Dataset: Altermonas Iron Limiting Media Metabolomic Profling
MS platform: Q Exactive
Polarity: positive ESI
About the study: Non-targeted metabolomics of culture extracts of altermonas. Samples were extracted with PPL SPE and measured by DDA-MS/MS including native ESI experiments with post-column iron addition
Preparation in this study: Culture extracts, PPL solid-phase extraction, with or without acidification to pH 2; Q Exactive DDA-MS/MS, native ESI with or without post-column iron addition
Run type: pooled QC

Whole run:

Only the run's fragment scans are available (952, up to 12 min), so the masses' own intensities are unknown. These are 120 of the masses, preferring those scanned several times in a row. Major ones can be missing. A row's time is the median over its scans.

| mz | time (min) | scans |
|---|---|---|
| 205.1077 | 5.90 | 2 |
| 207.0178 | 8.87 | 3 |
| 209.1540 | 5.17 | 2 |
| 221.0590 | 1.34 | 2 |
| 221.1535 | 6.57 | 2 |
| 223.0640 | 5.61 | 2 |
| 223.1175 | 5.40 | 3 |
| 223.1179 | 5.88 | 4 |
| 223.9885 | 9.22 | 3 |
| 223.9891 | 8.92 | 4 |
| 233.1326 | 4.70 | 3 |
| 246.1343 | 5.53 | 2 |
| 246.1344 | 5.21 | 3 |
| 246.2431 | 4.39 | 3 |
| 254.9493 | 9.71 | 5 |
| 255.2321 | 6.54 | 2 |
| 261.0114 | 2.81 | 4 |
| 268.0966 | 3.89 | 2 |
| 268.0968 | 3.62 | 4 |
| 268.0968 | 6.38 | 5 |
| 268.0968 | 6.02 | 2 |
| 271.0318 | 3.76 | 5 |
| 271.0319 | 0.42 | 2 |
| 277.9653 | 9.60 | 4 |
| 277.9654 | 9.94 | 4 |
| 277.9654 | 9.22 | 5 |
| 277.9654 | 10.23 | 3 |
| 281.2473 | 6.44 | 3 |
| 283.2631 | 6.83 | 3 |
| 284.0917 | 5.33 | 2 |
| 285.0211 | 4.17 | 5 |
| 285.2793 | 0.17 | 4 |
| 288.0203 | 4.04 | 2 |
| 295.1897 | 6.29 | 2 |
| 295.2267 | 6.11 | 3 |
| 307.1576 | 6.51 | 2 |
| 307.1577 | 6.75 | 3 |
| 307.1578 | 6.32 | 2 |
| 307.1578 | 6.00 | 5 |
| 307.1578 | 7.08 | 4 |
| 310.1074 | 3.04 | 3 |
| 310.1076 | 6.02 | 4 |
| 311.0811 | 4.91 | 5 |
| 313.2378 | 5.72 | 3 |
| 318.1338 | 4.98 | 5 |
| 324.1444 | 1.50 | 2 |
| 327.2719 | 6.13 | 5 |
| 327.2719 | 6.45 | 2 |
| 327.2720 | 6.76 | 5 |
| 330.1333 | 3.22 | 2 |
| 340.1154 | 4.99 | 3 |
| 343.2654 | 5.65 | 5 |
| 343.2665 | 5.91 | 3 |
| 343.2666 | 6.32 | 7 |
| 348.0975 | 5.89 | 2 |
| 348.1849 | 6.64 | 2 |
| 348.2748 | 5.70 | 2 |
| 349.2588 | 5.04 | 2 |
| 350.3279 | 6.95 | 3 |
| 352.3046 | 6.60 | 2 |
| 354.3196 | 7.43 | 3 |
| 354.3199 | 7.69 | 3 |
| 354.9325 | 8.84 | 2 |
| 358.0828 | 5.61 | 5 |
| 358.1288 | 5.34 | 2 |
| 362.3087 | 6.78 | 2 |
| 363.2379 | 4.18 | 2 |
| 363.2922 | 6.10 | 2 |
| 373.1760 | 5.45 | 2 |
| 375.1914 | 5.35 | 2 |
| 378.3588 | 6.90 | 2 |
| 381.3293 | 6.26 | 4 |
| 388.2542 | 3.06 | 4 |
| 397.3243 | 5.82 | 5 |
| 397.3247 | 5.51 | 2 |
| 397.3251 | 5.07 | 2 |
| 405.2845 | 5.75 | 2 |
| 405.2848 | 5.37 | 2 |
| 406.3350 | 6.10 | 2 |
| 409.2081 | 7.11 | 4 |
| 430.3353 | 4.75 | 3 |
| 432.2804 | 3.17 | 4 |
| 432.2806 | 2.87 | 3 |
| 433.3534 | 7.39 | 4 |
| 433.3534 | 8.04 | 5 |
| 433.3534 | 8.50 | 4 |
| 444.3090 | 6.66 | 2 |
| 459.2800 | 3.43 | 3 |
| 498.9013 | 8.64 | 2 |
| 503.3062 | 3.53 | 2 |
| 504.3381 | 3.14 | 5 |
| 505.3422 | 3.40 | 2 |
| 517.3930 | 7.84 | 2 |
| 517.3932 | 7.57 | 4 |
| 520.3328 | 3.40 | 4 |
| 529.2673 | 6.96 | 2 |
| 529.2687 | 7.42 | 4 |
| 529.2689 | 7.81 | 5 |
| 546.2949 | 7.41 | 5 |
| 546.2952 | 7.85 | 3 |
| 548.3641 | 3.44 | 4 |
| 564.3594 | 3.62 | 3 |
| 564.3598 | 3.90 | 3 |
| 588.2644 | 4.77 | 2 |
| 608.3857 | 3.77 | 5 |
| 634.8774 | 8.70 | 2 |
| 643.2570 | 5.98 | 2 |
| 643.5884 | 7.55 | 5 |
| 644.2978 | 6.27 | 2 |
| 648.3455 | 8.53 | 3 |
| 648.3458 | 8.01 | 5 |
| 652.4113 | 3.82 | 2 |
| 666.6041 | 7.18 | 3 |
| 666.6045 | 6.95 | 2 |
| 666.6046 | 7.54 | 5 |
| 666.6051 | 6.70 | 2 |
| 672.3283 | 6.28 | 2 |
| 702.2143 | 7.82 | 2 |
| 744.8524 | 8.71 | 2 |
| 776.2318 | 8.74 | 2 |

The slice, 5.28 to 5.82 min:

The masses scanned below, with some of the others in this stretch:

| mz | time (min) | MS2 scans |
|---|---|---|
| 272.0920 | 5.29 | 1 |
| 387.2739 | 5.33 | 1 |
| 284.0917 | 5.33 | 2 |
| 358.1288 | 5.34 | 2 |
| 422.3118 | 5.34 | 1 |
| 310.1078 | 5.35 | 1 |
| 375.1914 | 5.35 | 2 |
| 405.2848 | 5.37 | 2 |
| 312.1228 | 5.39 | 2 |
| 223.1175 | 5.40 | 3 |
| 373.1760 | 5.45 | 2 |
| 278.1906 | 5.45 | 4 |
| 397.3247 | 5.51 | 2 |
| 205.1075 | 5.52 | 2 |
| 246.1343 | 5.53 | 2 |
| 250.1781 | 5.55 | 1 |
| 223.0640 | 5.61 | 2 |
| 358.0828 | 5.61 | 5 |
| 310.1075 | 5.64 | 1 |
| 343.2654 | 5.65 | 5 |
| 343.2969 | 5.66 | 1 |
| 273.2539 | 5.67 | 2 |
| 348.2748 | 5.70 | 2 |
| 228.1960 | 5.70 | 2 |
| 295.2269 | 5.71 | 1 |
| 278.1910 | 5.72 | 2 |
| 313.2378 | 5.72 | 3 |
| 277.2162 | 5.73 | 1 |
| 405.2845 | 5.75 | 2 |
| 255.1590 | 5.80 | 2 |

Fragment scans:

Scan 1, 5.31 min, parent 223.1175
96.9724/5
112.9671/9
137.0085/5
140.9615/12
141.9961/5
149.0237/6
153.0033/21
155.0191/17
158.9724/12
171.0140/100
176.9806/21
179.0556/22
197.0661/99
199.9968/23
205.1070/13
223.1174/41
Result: Losses from the precursor: H2O to 205.1070. Best ion formula, uncertain: C9H19O6+. This spectrum alone may not be enough to confirm it. Some main peaks are unassigned, so the spectrum may be mixed.

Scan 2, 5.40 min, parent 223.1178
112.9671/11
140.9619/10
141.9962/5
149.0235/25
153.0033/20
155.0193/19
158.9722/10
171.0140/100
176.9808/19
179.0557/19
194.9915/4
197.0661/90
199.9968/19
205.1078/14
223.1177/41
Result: Losses from the precursor: H2O to 205.1078. Best ion formula, uncertain: C9H19O6+. This spectrum alone may not be enough to confirm it. Some main peaks are unassigned, so the spectrum may be mixed.

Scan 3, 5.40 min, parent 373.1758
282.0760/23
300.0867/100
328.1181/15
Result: Losses from the precursor: C2H7N to 328.1181. C20H25N2O5+; most likely C20H24N2O5 as [M+H]+. No structure assigned. Likely class: Carboxylic acids and derivatives. This scan alone may not settle the call.
Chance of each structure for C20H24N2O5 [M+H]+:
  O=C(O)C(Cc1ccccc1)NC(=O)C1CCCN1Cc1ccc(CO)o1 (in silico): 0.18
  not listed: 0.82

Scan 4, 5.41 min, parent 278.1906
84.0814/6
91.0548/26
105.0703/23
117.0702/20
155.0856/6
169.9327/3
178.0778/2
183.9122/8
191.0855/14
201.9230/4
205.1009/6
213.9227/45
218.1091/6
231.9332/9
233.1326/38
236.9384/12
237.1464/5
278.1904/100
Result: Losses from the precursor: C2H7N to 233.1326. The ion is C20H24N+. Likely class: Dibenzocycloheptenes.

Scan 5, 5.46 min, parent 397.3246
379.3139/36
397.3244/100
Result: Losses from the precursor: H2O to 379.3139. Formula candidates: C23H45N2OS+, score 0.27.

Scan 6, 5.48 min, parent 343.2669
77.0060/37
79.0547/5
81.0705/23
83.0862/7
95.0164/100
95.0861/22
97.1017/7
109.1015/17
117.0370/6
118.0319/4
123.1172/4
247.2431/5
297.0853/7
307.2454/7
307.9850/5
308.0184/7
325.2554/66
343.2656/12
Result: C20H39O2S+; most likely C20H38O2S as [M+H]+. No structure assigned.
Chance of each structure for C20H38O2S [M+H]+:
  CCCCCC=CCC=CCCCCCCCCS(=O)CCO (in silico): 0.18
  not listed: 0.82

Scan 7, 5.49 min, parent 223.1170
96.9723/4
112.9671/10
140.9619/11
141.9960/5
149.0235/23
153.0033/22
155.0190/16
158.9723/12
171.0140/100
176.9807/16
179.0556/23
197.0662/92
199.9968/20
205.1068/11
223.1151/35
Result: Losses from the precursor: H2O to 205.1068. Best ion formula, uncertain: C9H19O6+. This spectrum alone may not be enough to confirm it. Some main peaks are unassigned, so the spectrum may be mixed.

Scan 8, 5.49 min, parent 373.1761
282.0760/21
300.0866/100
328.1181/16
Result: Losses from the precursor: C2H7N to 328.1181. C20H25N2O5+; most likely C20H24N2O5 as [M+H]+. No structure assigned. This scan alone may not settle the call.
Chance of each structure for C20H24N2O5 [M+H]+:
  O=C(O)C(Cc1ccccc1)NC(=O)C1CCCN1Cc1ccc(CO)o1 (in silico): 0.16
  not listed: 0.84

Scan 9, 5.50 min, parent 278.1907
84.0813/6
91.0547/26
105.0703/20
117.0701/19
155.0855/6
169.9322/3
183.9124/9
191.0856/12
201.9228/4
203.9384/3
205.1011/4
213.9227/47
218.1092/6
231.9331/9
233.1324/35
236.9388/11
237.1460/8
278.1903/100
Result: Losses from the precursor: C2H7N to 233.1324. The ion is C20H24N+. Likely class: Dibenzocycloheptenes.

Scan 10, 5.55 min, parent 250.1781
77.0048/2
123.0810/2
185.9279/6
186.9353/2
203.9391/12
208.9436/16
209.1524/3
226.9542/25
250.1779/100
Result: Reads as inorganic or metal-containing ion.

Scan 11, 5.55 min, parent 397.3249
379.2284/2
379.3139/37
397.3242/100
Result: Formula candidates: C23H45N2OS+, score 0.32.

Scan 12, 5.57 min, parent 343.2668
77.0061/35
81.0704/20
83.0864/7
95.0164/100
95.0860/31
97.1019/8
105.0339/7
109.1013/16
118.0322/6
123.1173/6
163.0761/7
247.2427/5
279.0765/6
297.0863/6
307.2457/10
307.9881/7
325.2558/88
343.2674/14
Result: Assigned product ions: 325.2558 C20H37OS+, 95.0860 C7H11+, 95.0164 C2H7O2S+, 77.0061 C2H5OS+. C20H39O2S+; most likely C20H38O2S as [M+H]+. No structure assigned.
Chance of each structure for C20H38O2S [M+H]+:
  CCCCCC=CCC=CCCCCCCCCS(=O)CCO (in silico): 0.18
  not listed: 0.82

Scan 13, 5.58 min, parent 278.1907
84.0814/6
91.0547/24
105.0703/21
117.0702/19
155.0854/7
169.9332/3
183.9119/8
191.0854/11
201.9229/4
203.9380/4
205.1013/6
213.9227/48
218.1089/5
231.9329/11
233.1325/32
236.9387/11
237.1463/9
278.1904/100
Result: Losses from the precursor: C2H7N to 233.1325. Fragment formulas: 233.1325 C18H17+, 91.0547 C7H7+. The ion is C20H24N+.

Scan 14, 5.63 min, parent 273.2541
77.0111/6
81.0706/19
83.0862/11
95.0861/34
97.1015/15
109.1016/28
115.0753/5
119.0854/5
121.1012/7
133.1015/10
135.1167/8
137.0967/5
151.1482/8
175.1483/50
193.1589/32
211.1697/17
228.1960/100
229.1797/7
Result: Losses from the precursor: C2H7N to 228.1960. By mass alone: 109.1016 C8H13+, 97.1015 C7H13+, 95.0861 C7H11+, 83.0862 C6H11+, 81.0706 C6H9+. Formula candidates: C15H33N2O2+, score 0.19.

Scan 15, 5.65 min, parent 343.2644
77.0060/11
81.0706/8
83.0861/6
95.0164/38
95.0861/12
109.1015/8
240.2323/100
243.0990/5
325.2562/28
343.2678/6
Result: By mass alone: 109.1015 C8H13+, 95.0861 C7H11+, 83.0861 C6H11+, 81.0706 C6H9+.

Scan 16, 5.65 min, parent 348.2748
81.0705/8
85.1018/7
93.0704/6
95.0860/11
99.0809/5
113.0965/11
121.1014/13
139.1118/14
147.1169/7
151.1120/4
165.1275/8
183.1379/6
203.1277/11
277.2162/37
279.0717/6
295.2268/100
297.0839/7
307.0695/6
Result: Tentatively the lipid FA 18:1;O3 (C18H34O5, [M+NH4]+).

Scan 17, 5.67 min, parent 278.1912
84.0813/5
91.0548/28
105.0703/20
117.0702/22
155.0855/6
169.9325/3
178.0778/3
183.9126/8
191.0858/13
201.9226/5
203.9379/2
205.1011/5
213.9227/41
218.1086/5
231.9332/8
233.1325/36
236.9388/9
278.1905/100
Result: The ion is C20H24N+. Likely class: Dibenzocycloheptenes.

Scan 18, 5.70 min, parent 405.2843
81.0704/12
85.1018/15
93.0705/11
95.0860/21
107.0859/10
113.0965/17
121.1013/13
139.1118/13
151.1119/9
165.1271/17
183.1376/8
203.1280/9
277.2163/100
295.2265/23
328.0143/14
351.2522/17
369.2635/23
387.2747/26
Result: Losses from the precursor: H2O to 387.2747, 2 H2O to 369.2635. Fragment formulas: 387.2747 C21H39O6+, 277.2163 C18H29O2+. Tentatively the lipid MG 18:1;O3 (C21H40O7, [M+H]+).

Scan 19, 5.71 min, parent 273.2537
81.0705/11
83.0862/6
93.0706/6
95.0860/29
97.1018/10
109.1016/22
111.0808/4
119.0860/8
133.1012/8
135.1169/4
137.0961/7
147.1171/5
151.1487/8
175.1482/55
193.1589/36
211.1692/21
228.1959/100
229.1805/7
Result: Losses from the precursor: C2H7N to 228.1959. By mass alone: 109.1016 C8H13+, 97.1018 C7H13+, 83.0862 C6H11+. Formula candidates: C15H33N2O2+, score 0.15.

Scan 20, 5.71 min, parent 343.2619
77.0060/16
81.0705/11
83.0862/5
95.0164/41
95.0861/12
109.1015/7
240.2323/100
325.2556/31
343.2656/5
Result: By mass alone: 109.1015 C8H13+, 95.0861 C7H11+, 81.0705 C6H9+.

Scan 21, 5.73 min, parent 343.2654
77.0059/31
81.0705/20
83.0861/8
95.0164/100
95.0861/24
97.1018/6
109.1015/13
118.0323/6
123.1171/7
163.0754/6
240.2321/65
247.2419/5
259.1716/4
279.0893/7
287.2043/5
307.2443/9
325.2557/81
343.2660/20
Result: Losses from the precursor: H2O to 325.2557. C20H39O2S+; most likely C20H38O2S as [M+H]+. No structure assigned.
Chance of each structure for C20H38O2S [M+H]+:
  CCCCCC=CCC=CCCCCCCCCS(=O)CCO (in silico): 0.18
  not listed: 0.82

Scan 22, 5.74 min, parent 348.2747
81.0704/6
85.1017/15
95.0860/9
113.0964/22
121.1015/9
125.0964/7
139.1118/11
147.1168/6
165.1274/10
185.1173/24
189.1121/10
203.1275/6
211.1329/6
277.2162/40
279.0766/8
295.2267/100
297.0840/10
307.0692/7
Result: Tentatively the lipid FA 18:1;O3 (C18H34O5, [M+NH4]+).

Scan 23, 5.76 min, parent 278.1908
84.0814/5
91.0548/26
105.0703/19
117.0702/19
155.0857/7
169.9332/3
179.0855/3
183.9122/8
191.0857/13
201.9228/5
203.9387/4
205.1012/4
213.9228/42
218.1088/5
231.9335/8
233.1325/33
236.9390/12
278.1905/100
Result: Losses from the precursor: C2H7N to 233.1325. The ion is C20H24N+. Likely class: Dibenzocycloheptenes.

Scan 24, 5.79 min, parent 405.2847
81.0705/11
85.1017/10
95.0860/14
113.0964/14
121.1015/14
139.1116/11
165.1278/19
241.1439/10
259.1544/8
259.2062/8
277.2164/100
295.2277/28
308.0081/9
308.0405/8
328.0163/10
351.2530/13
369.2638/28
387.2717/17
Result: Losses from the precursor: 2 H2O to 369.2638, 3 H2O to 351.2530. Tentatively the lipid MG 18:1;O3 (C21H40O7, [M+H]+).

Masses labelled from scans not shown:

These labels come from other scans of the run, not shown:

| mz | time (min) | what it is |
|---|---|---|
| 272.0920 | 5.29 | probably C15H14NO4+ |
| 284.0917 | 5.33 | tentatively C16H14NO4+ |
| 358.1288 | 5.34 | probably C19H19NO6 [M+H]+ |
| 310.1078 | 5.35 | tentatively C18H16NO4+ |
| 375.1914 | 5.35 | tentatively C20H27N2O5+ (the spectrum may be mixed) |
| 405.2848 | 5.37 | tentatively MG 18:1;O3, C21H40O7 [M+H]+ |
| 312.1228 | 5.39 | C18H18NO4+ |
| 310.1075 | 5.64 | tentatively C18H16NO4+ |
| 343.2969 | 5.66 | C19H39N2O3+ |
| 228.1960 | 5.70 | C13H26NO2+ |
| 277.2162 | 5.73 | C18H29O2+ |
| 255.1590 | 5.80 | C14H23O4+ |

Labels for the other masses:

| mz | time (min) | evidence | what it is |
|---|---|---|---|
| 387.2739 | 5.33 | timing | probably [M+H-H2O]+ of the molecule that gives 405.2848 (tentatively MG 18:1;O3) |
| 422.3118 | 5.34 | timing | probably [M+NH4]+ of the molecule that gives 405.2848 (tentatively MG 18:1;O3) |
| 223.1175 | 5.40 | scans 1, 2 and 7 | tentatively C9H19O6+ (the spectrum may be mixed) |
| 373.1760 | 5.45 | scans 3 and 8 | probably C20H24N2O5 [M+H]+ |
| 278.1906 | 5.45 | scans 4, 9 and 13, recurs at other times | C20H24N+ (perhaps background, or a peak's tail) |
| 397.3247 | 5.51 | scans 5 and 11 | not assigned |
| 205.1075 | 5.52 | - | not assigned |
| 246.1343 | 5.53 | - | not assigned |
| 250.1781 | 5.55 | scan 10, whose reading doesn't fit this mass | not assigned |
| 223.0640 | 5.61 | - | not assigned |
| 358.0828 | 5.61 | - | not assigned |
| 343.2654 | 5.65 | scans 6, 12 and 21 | probably C20H38O2S [M+H]+ |
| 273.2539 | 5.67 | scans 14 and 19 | not assigned |
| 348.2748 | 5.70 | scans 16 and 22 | tentatively FA 18:1;O3, C18H34O5 [M+NH4]+ |
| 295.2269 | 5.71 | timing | probably [M+H-2H2O]+ of the molecule that gives 348.2748 (tentatively FA 18:1;O3) |
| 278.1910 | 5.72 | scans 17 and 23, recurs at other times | C20H24N+ (perhaps background, or a peak's tail) |
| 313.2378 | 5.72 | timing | probably [M+H-H2O]+ of the molecule that gives 348.2748 (tentatively FA 18:1;O3) |
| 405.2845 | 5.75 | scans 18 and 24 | tentatively MG 18:1;O3, C21H40O7 [M+H]+ |

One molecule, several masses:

- At 5.37 min, 3 masses probably come from one molecule, tentatively MG 18:1;O3 (C21H40O7): 405.2848 [M+H]+, 422.3118 [M+NH4]+ and 387.2739 [M+H-H2O]+.
- At 5.70 min, 3 masses probably come from one molecule, tentatively FA 18:1;O3 (C18H34O5): 348.2748 [M+NH4]+, 313.2378 [M+H-H2O]+ and 295.2269 [M+H-2H2O]+.